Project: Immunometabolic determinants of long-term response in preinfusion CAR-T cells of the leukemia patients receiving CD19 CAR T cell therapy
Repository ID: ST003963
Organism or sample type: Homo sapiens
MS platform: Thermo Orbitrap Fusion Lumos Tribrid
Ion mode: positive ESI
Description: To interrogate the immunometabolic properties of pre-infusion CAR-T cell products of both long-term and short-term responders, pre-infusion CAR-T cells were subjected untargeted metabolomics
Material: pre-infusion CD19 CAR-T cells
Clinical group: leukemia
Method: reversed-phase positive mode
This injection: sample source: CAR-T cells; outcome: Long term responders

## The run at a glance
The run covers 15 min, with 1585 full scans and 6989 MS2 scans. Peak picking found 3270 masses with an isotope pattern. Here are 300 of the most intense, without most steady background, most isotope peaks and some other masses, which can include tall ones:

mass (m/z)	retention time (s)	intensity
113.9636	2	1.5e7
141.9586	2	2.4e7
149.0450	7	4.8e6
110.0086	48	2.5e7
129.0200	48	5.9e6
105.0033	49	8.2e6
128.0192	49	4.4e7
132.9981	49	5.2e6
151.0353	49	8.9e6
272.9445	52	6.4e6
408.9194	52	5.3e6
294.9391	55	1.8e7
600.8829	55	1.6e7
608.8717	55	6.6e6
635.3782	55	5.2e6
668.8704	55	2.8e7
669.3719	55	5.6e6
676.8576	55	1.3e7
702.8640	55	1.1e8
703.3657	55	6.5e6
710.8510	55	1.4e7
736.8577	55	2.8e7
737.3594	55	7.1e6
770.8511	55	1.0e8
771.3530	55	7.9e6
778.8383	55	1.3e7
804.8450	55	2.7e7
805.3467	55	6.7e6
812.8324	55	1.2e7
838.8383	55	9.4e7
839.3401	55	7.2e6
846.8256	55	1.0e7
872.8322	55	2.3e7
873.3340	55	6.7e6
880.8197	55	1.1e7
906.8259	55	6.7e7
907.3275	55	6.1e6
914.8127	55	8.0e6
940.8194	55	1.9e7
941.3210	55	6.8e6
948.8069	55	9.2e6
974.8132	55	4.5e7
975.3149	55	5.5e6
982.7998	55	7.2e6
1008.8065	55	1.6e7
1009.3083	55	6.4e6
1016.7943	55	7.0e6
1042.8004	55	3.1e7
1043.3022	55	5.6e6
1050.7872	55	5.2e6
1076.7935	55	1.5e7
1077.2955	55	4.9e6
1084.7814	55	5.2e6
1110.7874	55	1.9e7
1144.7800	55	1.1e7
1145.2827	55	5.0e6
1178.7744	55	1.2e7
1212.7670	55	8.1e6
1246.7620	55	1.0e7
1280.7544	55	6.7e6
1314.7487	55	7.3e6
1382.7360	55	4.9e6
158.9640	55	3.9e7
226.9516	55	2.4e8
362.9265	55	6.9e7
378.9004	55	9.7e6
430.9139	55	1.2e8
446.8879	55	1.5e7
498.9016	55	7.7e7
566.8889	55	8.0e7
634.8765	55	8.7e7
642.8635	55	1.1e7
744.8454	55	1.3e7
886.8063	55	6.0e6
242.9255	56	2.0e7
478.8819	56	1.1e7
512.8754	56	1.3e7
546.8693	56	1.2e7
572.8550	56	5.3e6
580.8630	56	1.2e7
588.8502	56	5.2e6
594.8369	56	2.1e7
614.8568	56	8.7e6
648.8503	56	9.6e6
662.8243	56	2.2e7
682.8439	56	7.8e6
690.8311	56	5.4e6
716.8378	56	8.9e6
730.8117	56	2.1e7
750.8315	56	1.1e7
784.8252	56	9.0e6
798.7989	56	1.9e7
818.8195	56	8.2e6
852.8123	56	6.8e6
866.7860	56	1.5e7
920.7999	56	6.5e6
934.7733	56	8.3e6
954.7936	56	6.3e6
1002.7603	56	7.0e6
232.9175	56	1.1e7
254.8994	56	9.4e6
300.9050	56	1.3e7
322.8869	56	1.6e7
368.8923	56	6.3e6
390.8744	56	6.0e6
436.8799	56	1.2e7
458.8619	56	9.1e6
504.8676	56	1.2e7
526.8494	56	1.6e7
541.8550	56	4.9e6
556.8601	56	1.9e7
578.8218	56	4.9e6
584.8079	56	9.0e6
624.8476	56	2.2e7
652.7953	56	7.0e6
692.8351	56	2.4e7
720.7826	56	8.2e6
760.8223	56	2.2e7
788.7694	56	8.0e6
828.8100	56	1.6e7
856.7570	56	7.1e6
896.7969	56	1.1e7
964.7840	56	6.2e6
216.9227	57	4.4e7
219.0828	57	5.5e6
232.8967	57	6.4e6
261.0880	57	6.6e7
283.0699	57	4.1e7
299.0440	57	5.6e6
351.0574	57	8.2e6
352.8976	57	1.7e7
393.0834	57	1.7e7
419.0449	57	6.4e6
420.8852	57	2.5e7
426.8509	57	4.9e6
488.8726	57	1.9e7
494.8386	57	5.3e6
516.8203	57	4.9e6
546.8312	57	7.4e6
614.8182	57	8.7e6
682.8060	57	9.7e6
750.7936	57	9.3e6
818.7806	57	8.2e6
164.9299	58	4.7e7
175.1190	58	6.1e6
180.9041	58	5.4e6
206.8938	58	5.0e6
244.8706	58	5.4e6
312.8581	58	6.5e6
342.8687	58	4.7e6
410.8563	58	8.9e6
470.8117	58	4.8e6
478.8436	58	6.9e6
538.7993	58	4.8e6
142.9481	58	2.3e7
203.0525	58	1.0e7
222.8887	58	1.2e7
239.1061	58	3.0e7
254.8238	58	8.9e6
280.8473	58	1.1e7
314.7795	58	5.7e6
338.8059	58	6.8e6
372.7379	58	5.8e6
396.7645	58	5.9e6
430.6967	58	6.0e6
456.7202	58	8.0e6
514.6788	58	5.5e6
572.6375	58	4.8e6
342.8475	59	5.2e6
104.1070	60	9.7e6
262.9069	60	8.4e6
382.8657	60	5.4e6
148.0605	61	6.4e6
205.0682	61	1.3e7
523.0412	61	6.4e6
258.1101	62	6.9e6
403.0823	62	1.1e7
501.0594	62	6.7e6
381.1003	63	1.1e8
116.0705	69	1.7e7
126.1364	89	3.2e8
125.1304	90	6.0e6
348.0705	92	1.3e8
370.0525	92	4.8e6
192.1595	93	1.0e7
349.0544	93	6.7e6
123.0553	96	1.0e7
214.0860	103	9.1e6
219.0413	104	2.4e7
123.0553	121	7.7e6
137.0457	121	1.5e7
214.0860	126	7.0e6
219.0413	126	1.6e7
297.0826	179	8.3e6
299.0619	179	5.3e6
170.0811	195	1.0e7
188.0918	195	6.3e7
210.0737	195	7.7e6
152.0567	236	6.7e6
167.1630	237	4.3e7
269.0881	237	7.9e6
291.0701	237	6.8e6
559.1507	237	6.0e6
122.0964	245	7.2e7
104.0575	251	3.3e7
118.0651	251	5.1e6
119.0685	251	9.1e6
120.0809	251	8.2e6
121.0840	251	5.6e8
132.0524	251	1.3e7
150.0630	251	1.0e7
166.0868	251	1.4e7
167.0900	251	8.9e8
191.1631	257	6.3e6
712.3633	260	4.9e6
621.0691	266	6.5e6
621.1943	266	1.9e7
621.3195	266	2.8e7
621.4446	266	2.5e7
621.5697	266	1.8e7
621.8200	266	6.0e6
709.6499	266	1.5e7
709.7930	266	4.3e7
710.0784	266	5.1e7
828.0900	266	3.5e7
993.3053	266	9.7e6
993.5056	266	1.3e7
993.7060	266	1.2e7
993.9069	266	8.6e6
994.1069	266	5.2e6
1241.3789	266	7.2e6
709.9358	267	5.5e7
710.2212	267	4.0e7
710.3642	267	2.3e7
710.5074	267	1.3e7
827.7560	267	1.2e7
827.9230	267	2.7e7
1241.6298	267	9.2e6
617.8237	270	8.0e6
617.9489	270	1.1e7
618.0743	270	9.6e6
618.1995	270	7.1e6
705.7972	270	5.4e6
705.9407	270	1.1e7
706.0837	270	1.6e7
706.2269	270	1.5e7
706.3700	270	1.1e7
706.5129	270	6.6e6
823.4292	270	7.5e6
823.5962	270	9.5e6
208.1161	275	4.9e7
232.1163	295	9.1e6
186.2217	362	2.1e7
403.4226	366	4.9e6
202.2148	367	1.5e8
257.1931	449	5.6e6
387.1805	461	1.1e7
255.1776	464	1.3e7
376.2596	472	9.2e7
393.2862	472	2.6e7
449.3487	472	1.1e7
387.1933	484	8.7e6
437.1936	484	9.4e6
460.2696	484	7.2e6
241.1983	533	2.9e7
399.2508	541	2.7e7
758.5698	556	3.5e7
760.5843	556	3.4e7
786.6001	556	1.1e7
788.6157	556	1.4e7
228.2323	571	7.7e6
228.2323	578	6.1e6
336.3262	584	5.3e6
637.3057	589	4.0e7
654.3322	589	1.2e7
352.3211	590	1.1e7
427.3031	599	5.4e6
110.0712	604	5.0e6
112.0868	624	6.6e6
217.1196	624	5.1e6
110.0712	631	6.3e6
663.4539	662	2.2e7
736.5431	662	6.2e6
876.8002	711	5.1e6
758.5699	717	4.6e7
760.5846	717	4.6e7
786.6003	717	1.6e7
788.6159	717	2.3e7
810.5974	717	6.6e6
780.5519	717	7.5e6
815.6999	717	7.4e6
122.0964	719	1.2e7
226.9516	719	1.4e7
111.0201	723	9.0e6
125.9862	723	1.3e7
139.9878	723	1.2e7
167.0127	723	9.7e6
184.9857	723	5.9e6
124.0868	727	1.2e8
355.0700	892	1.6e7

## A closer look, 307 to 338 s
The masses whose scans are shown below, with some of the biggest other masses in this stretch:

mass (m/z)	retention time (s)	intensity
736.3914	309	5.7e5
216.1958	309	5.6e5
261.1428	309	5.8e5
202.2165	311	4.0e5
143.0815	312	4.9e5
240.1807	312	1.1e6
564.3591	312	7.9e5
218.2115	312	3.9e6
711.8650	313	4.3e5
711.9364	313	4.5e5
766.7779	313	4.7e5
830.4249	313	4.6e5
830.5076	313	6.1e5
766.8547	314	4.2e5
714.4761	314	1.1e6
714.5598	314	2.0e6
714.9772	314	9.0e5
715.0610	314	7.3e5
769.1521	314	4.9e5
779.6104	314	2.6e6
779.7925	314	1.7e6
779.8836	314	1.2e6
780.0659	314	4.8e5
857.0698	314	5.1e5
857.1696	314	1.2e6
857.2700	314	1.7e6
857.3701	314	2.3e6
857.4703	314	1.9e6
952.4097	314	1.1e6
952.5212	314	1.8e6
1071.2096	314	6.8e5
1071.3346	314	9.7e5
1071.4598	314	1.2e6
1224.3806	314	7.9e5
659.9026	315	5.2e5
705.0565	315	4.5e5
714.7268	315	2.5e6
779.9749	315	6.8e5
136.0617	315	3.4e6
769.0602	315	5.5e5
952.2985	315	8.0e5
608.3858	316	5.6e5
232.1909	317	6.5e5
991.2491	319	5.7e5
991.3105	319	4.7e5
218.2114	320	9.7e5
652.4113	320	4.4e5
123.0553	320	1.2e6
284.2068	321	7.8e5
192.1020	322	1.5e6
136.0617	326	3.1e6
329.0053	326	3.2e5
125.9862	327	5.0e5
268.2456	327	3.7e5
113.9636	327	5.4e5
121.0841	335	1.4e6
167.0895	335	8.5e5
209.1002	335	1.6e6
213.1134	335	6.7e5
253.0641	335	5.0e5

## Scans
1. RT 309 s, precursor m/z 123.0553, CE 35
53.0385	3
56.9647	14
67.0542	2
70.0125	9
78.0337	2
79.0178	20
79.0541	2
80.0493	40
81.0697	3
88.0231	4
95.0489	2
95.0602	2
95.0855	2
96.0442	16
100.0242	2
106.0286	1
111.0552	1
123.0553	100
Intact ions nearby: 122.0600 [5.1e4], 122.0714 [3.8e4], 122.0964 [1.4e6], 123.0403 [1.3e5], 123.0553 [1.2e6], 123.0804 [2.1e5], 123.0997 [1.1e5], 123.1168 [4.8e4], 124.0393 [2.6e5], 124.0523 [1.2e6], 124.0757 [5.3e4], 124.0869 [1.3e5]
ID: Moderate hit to Nicotinamide, NC(=O)c1cccnc1; C6H6N2O as [M+H]+. The formula is firmer than the structure. Alternative with the same formula: Isonicotinamide (NC(=O)c1ccncc1).
Fragment ions: m/z 53.0385 C4H5+; m/z 78.0337 C5H4N+; m/z 80.0493 C5H6N+; m/z 96.0442 C5H6NO+; m/z 106.0286 C6H4NO+; m/z 123.0553 C6H7N2O+ precursor

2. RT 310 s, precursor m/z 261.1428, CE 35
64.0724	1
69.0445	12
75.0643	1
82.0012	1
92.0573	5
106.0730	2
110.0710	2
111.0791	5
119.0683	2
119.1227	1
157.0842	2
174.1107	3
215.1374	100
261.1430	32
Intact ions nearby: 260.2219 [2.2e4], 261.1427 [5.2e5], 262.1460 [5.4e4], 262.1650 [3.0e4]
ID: Neutral losses: CH2O2 to 215.1374. Low-mass fragments fit 69.0445 C3H5N2+. No confident formula. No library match.

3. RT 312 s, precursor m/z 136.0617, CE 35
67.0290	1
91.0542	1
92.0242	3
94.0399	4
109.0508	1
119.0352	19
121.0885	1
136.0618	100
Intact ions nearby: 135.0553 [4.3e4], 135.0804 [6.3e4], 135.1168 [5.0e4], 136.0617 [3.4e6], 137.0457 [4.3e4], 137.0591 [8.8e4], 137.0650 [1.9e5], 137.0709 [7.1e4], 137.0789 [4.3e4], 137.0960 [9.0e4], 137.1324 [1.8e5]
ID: Level 2: Adenine | C5H5N5 | [M+H]+ | Nc1ncnc2[nH]cnc12.
Fragment ions: m/z 67.0290 C3H3N2+; m/z 92.0242 C4H2N3+; m/z 94.0399 C4H4N3+; m/z 109.0508 C4H5N4+; m/z 119.0352 C5H3N4+; m/z 136.0618 C5H6N5+ precursor

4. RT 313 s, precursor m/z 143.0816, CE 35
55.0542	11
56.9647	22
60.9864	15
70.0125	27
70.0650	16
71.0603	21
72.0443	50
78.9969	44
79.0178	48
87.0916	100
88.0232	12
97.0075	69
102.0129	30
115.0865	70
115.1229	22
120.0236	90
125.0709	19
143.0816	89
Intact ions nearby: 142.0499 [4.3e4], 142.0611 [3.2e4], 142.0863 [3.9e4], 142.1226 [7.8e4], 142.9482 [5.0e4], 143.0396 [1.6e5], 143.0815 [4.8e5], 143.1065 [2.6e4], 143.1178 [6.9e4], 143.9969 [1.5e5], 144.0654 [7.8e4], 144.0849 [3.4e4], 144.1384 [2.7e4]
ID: Composition C6H11N2O2+; not identified further.
Fragment ions: m/z 55.0542 C4H7+; m/z 70.0650 C4H8N+; m/z 71.0603 C3H7N2+; m/z 72.0443 C3H6NO+; m/z 79.0178 C5H3O+; m/z 87.0916 C4H11N2+; m/z 115.0865 C5H11N2O+; m/z 125.0709 C6H9N2O+; m/z 143.0816 C6H11N2O2+ precursor

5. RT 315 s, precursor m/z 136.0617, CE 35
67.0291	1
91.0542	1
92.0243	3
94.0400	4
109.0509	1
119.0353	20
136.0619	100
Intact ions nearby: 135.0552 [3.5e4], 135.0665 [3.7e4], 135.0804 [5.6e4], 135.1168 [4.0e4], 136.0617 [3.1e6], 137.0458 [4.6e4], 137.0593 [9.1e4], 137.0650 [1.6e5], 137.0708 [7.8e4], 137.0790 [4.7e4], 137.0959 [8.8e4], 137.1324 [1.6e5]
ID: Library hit: Adenine; C5H5N5; [M+H]+; c1(N)ncnc2[nH]cnc12.
Fragment ions: m/z 67.0291 C3H3N2+; m/z 92.0243 C4H2N3+; m/z 94.0400 C4H4N3+; m/z 109.0509 C4H5N4+; m/z 119.0353 C5H3N4+; m/z 136.0619 C5H6N5+ precursor

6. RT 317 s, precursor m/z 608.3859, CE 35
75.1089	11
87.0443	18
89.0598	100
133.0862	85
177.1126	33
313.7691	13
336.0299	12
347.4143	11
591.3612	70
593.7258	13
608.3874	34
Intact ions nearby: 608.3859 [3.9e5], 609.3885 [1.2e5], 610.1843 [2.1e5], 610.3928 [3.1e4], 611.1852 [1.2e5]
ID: Likely HO-PEG13-OH, OCCOCCOCCOCCOCCOCCOCCOCCOCCOCCOCCOCCOCCO (C26H54O14, [M+NH4]+).
Fragment ions: m/z 87.0443 C4H7O2+; m/z 89.0598 C4H9O2+; m/z 133.0862 C6H13O3+; m/z 177.1126 C8H17O4+; m/z 608.3874 C26H58NO14+ precursor
Ranked candidates for C26H54O14 [M+NH4]+: HO-PEG13-OH, OCCOCCOCCOCCOCCOCCOCCOCCOCCOCCOCCOCCOCCO, p=0.75; not listed, p=0.25

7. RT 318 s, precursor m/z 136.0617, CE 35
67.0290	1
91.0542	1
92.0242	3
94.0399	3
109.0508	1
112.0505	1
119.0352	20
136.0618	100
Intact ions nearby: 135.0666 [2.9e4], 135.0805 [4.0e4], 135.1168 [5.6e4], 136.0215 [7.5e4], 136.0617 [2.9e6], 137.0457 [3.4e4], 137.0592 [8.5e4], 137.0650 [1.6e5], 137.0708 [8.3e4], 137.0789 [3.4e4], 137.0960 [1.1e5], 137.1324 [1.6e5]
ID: [M+H]+, C5H5N5, c1(N)ncnc2[nH]cnc12, Adenine [level 2].
Fragment ions: m/z 67.0290 C3H3N2+; m/z 92.0242 C4H2N3+; m/z 94.0399 C4H4N3+; m/z 109.0508 C4H5N4+; m/z 119.0352 C5H3N4+; m/z 136.0618 C5H6N5+ precursor

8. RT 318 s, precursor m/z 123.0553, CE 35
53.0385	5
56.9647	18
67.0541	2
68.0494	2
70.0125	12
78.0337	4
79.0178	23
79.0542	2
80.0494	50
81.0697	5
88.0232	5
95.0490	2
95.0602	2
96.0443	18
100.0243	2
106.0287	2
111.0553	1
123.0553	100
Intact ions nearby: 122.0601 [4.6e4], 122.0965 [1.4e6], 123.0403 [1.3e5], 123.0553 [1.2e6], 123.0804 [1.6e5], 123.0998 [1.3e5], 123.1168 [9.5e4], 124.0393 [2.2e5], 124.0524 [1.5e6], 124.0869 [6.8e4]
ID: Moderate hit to Nicotinamide, NC(=O)c1cccnc1; C6H6N2O as [M+H]+. The formula is firmer than the structure. Ambiguous: Isonicotinamide (NC(=O)c1ccncc1) fits too.
Fragment ions: m/z 53.0385 C4H5+; m/z 68.0494 C4H6N+; m/z 78.0337 C5H4N+; m/z 80.0494 C5H6N+; m/z 96.0443 C5H6NO+; m/z 106.0287 C6H4NO+; m/z 123.0553 C6H7N2O+ precursor

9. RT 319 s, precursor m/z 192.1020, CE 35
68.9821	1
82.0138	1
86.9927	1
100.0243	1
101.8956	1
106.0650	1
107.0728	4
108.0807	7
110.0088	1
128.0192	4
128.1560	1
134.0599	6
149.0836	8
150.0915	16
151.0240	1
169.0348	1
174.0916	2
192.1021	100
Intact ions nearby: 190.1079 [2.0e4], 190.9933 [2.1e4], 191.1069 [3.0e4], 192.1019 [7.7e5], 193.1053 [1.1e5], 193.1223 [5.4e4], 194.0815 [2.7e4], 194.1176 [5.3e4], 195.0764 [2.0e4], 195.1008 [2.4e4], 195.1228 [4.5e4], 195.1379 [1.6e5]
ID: Composition C11H14NO2+; not identified further.
Fragment ions: m/z 106.0650 C7H8N+; m/z 107.0728 C7H9N+•; m/z 108.0807 C7H10N+; m/z 134.0599 C8H8NO+; m/z 149.0836 C9H11NO+•; m/z 150.0915 C9H12NO+; m/z 174.0916 C11H12NO+; m/z 192.1021 C11H14NO2+ precursor

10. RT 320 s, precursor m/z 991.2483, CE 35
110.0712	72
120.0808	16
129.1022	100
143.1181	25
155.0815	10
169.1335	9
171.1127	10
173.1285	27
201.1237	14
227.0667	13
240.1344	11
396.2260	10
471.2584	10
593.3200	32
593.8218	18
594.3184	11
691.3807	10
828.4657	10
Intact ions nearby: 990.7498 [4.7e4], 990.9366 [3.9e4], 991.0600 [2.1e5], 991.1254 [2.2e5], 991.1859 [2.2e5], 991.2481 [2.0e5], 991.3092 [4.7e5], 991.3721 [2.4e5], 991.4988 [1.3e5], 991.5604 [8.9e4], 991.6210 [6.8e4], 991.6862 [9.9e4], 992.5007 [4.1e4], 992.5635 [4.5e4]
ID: Low-mass fragments fit 173.1285 C8H17N2O2+, 171.1127 C8H15N2O2+, 169.1335 C9H17N2O+, 155.0815 C7H11N2O2+, 143.1181 C7H15N2O+, 129.1022 C6H13N2O+, 120.0808 C8H10N+, 110.0712 C5H8N3+. Possible markers: 120.0808 (phenylalanine immonium), 110.0712 (histidine immonium). No confident formula. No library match. The spectrum may be mixed.

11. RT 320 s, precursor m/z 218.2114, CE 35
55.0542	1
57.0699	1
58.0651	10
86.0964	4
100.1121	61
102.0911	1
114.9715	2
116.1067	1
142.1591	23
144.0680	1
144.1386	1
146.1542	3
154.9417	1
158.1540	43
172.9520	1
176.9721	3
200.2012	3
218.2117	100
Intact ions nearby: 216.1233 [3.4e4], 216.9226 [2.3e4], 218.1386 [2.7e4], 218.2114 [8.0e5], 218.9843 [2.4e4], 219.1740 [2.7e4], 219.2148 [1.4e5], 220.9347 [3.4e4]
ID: Composition C12H28NO2+; not identified further.
Fragment ions: m/z 58.0651 C3H8N+; m/z 86.0964 C5H12N+; m/z 100.1121 C6H14N+; m/z 142.1591 C9H20N+; m/z 146.1542 C8H20NO+; m/z 158.1540 C9H20NO+; m/z 200.2012 C12H26NO+; m/z 218.2117 C12H28NO2+ precursor

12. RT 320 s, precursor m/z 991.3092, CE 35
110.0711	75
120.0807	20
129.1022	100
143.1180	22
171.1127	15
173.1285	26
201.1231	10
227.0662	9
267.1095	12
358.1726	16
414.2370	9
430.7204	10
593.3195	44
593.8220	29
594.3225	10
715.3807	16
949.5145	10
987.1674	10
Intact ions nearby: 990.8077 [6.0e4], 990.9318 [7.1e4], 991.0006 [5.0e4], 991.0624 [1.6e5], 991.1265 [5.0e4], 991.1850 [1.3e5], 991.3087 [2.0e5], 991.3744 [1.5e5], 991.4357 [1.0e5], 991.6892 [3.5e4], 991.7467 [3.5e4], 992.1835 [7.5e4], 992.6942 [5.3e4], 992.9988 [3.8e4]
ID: Low-mass fragments fit 173.1285 C8H17N2O2+, 171.1127 C8H15N2O2+, 143.1180 C7H15N2O+, 129.1022 C6H13N2O+, 120.0807 C8H10N+, 110.0711 C5H8N3+. Possible markers: 120.0807 (phenylalanine immonium), 110.0711 (histidine immonium). No confident formula. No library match. The spectrum may be mixed.

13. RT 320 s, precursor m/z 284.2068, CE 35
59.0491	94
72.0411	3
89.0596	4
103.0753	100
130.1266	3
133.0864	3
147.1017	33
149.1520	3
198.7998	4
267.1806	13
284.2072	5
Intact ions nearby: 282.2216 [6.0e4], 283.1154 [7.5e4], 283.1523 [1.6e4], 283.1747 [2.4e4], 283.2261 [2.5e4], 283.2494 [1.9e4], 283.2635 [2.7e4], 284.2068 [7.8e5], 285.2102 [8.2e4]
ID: Likely 2,5,8,11,14,17-Hexaoxaoctadecane, COCCOCCOCCOCCOCCOC or a close isomer (C12H26O6, [M+NH4]+).
Fragment ions: m/z 59.0491 C3H7O+; m/z 89.0596 C4H9O2+; m/z 103.0753 C5H11O2+; m/z 147.1017 C7H15O3+; m/z 267.1806 C12H27O6+; m/z 284.2072 C12H30NO6+ precursor
Ranked candidates for C12H26O6 [M+NH4]+: 2,5,8,11,14,17-Hexaoxaoctadecane, COCCOCCOCCOCCOCCOC, p=0.43; not listed, p=0.57

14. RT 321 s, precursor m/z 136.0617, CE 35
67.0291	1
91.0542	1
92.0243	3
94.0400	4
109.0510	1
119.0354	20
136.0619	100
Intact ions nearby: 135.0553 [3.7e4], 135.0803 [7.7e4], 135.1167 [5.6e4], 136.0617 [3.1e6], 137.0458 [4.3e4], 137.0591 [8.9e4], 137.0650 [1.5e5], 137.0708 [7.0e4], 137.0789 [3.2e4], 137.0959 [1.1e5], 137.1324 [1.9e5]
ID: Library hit: Adenine; C5H5N5; [M+H]+; Nc1ncnc2[nH]cnc12. Regioisomers cannot be ruled out by MS2.
Fragment ions: m/z 67.0291 C3H3N2+; m/z 92.0243 C4H2N3+; m/z 94.0400 C4H4N3+; m/z 109.0510 C4H5N4+; m/z 119.0354 C5H3N4+; m/z 136.0619 C5H6N5+ precursor

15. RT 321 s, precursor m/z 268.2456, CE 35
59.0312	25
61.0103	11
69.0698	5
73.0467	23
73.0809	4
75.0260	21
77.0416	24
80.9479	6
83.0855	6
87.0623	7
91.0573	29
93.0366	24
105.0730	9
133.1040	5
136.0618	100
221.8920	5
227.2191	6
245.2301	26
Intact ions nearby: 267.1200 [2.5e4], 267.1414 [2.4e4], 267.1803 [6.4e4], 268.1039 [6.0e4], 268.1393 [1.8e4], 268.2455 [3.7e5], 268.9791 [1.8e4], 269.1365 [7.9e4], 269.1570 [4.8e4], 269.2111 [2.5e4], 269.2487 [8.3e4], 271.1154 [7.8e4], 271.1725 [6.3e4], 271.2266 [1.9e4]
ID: No confident formula. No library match.

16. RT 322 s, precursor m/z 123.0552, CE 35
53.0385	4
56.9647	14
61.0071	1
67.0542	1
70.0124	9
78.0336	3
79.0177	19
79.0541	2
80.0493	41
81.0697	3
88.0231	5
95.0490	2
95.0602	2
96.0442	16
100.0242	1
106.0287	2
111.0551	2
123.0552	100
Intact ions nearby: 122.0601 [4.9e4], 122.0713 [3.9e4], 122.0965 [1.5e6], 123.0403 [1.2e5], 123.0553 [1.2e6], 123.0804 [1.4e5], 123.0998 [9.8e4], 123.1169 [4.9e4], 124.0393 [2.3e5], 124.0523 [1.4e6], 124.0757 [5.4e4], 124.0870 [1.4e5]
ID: [M+H]+ of C6H6N2O. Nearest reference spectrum Nicotinamide, NC(=O)c1cccnc1; the fit is partial, so an isomer is as likely. The isomer Isonicotinamide (NC(=O)c1ccncc1) fits about as well.
Fragment ions: m/z 53.0385 C4H5+; m/z 78.0336 C5H4N+; m/z 80.0493 C5H6N+; m/z 96.0442 C5H6NO+; m/z 106.0287 C6H4NO+; m/z 123.0552 C6H7N2O+ precursor

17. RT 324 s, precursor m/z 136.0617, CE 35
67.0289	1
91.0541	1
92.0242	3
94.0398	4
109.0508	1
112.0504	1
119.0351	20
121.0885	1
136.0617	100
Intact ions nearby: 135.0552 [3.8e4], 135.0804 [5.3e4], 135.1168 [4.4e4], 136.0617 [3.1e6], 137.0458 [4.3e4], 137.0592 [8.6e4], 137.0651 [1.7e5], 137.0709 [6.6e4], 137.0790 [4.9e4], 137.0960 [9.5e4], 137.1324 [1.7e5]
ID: [M+H]+, C5H5N5, Nc1ncnc2[nH]cnc12, Adenine [level 2].
Fragment ions: m/z 67.0289 C3H3N2+; m/z 92.0242 C4H2N3+; m/z 94.0398 C4H4N3+; m/z 109.0508 C4H5N4+; m/z 119.0351 C5H3N4+; m/z 136.0617 C5H6N5+ precursor

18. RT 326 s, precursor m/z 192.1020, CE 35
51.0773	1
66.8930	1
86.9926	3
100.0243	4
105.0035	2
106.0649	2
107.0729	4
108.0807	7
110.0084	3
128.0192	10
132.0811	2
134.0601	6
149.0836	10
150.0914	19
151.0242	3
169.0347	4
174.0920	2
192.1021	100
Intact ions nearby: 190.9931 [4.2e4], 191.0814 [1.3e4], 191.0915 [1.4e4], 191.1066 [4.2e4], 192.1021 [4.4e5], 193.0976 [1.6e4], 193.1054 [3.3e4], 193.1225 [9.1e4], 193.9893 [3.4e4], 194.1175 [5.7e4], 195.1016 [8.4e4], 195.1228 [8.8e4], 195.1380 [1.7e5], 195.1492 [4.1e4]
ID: Composition C11H14NO2+; not identified further.
Fragment ions: m/z 106.0649 C7H8N+; m/z 107.0729 C7H9N+•; m/z 108.0807 C7H10N+; m/z 132.0811 C9H10N+; m/z 134.0601 C8H8NO+; m/z 149.0836 C9H11NO+•; m/z 150.0914 C9H12NO+; m/z 174.0920 C11H12NO+; m/z 192.1021 C11H14NO2+ precursor

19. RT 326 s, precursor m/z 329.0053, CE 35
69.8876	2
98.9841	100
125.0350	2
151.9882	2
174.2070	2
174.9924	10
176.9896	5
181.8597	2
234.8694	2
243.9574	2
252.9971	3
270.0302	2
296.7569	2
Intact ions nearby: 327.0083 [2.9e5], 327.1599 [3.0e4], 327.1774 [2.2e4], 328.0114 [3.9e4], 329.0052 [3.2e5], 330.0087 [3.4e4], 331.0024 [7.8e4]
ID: Tentatively Tris(1-chloro-2-propyl)phosphate, CC(CCl)OP(=O)(OC(C)CCl)OC(C)CCl or a related isomer (C9H18Cl3O4P, [M+H]+). The selected precursor is its M+2 isotope peak.

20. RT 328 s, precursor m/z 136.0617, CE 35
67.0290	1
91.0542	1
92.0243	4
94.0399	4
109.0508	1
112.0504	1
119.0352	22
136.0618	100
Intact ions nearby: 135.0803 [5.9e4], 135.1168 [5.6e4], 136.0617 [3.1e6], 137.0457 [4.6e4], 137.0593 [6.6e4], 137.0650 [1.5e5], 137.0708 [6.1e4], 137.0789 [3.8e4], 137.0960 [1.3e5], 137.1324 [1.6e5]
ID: Adenine, C5H5N5, [M+H]+, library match (level 2). SMILES c12nc[nH]c1ncnc2N.
Fragment ions: m/z 67.0290 C3H3N2+; m/z 92.0243 C4H2N3+; m/z 94.0399 C4H4N3+; m/z 109.0508 C4H5N4+; m/z 119.0352 C5H3N4+; m/z 136.0618 C5H6N5+ precursor

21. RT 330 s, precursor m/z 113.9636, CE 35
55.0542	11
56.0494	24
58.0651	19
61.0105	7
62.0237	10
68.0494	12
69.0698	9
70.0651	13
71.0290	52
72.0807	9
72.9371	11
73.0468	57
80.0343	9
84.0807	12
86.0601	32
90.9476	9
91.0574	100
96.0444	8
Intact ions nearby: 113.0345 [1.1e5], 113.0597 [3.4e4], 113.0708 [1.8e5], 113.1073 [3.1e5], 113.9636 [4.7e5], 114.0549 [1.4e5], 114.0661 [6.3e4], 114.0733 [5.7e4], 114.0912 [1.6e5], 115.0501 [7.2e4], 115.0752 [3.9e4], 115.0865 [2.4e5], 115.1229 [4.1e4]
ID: No confident formula. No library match. The spectrum may be mixed.

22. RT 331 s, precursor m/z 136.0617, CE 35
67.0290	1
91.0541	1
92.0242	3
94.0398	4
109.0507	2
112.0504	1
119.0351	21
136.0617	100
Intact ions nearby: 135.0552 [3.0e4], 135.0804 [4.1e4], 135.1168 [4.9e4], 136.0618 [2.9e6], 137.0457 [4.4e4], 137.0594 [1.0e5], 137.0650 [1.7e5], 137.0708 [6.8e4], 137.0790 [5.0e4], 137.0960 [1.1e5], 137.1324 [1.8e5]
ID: [M+H]+, C5H5N5, Nc1ncnc2[nH]cnc12, Adenine [level 2] Stereochemistry is not determined.
Fragment ions: m/z 67.0290 C3H3N2+; m/z 92.0242 C4H2N3+; m/z 94.0398 C4H4N3+; m/z 109.0507 C4H5N4+; m/z 119.0351 C5H3N4+; m/z 136.0617 C5H6N5+ precursor

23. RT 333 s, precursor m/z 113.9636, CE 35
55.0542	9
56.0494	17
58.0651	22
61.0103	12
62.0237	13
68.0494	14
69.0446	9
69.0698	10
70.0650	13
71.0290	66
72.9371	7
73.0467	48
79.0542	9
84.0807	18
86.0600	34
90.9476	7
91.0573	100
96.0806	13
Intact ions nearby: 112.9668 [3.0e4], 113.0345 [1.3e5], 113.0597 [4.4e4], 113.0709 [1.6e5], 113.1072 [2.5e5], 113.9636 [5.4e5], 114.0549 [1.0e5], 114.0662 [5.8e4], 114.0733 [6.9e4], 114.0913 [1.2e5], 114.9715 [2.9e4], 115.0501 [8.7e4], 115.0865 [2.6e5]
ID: No confident formula. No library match.

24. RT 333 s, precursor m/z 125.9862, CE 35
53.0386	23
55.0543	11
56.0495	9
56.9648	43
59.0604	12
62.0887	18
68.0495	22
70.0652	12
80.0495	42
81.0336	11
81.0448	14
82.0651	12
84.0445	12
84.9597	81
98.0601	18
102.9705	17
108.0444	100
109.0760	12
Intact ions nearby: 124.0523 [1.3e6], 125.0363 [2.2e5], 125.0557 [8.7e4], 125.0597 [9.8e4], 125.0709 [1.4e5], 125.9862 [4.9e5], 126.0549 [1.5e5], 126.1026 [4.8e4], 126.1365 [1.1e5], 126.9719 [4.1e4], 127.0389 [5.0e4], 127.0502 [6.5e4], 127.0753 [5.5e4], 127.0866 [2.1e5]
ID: No confident formula. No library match.

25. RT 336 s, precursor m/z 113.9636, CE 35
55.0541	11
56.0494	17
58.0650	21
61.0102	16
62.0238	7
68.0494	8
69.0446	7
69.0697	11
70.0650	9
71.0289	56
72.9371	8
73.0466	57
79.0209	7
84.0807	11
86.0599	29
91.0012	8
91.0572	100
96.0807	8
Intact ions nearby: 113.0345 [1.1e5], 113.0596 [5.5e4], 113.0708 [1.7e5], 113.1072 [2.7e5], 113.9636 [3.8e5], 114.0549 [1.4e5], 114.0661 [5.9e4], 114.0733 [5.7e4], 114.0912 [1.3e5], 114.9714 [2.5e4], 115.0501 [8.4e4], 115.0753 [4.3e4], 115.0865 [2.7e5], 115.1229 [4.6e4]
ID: No confident formula. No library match. The spectrum may be mixed.

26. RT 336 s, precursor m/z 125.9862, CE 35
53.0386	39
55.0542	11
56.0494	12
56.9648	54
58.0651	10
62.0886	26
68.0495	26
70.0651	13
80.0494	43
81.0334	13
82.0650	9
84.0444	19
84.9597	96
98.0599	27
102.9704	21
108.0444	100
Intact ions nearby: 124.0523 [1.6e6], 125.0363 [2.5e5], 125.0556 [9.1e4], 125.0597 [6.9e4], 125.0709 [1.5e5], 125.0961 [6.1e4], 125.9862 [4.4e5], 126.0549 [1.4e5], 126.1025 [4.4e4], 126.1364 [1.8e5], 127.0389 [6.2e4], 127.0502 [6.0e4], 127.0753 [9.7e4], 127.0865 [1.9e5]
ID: No confident formula. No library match. The spectrum may be mixed.

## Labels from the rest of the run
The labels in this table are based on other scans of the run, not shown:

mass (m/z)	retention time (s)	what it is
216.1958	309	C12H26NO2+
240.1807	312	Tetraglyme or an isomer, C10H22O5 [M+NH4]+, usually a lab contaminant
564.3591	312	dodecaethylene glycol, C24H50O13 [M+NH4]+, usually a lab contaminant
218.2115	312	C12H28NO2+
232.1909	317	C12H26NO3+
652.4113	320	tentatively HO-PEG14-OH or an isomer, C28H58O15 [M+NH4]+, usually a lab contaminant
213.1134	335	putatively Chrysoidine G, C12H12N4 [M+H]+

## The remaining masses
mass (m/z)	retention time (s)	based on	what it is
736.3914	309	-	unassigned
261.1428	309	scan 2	unassigned
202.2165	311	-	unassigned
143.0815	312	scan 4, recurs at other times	C6H11N2O2+ (perhaps background, or a peak's tail)
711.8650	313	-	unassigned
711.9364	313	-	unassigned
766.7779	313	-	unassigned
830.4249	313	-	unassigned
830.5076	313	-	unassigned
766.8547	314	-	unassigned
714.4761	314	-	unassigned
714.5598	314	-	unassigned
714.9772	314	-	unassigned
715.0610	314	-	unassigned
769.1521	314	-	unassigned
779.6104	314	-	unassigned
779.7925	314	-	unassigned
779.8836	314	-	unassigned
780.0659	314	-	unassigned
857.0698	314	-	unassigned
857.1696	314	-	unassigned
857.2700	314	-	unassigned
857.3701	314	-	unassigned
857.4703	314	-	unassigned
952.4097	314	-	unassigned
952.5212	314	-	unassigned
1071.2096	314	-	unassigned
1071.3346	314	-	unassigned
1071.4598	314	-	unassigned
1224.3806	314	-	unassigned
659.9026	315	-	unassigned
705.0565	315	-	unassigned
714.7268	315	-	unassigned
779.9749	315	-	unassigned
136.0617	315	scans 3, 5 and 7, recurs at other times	putatively Adenine, C5H5N5 [M+H]+ (perhaps background, or a peak's tail)
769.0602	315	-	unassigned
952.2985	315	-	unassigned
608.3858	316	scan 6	likely HO-PEG13-OH, C26H54O14 [M+NH4]+, usually a lab contaminant
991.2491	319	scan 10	unassigned
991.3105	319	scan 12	unassigned
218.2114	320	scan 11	C12H28NO2+
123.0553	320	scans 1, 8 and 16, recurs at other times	tentatively Nicotinamide or an isomer, C6H6N2O [M+H]+ (perhaps background, or a peak's tail)
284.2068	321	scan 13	likely 2,5,8,11,14,17-Hexaoxaoctadecane or an isomer, C12H26O6 [M+NH4]+, usually a lab contaminant
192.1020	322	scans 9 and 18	C11H14NO2+
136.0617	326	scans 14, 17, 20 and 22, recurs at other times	putatively Adenine, C5H5N5 [M+H]+ (perhaps background, or a peak's tail)
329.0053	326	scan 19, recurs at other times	perhaps an isotope peak of C9H19Cl3O4P+ (perhaps background, or a peak's tail)
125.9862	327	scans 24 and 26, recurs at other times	unassigned (perhaps background, or a peak's tail)
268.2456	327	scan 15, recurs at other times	unassigned (perhaps background, or a peak's tail)
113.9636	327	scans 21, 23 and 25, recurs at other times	unassigned (perhaps background, or a peak's tail)
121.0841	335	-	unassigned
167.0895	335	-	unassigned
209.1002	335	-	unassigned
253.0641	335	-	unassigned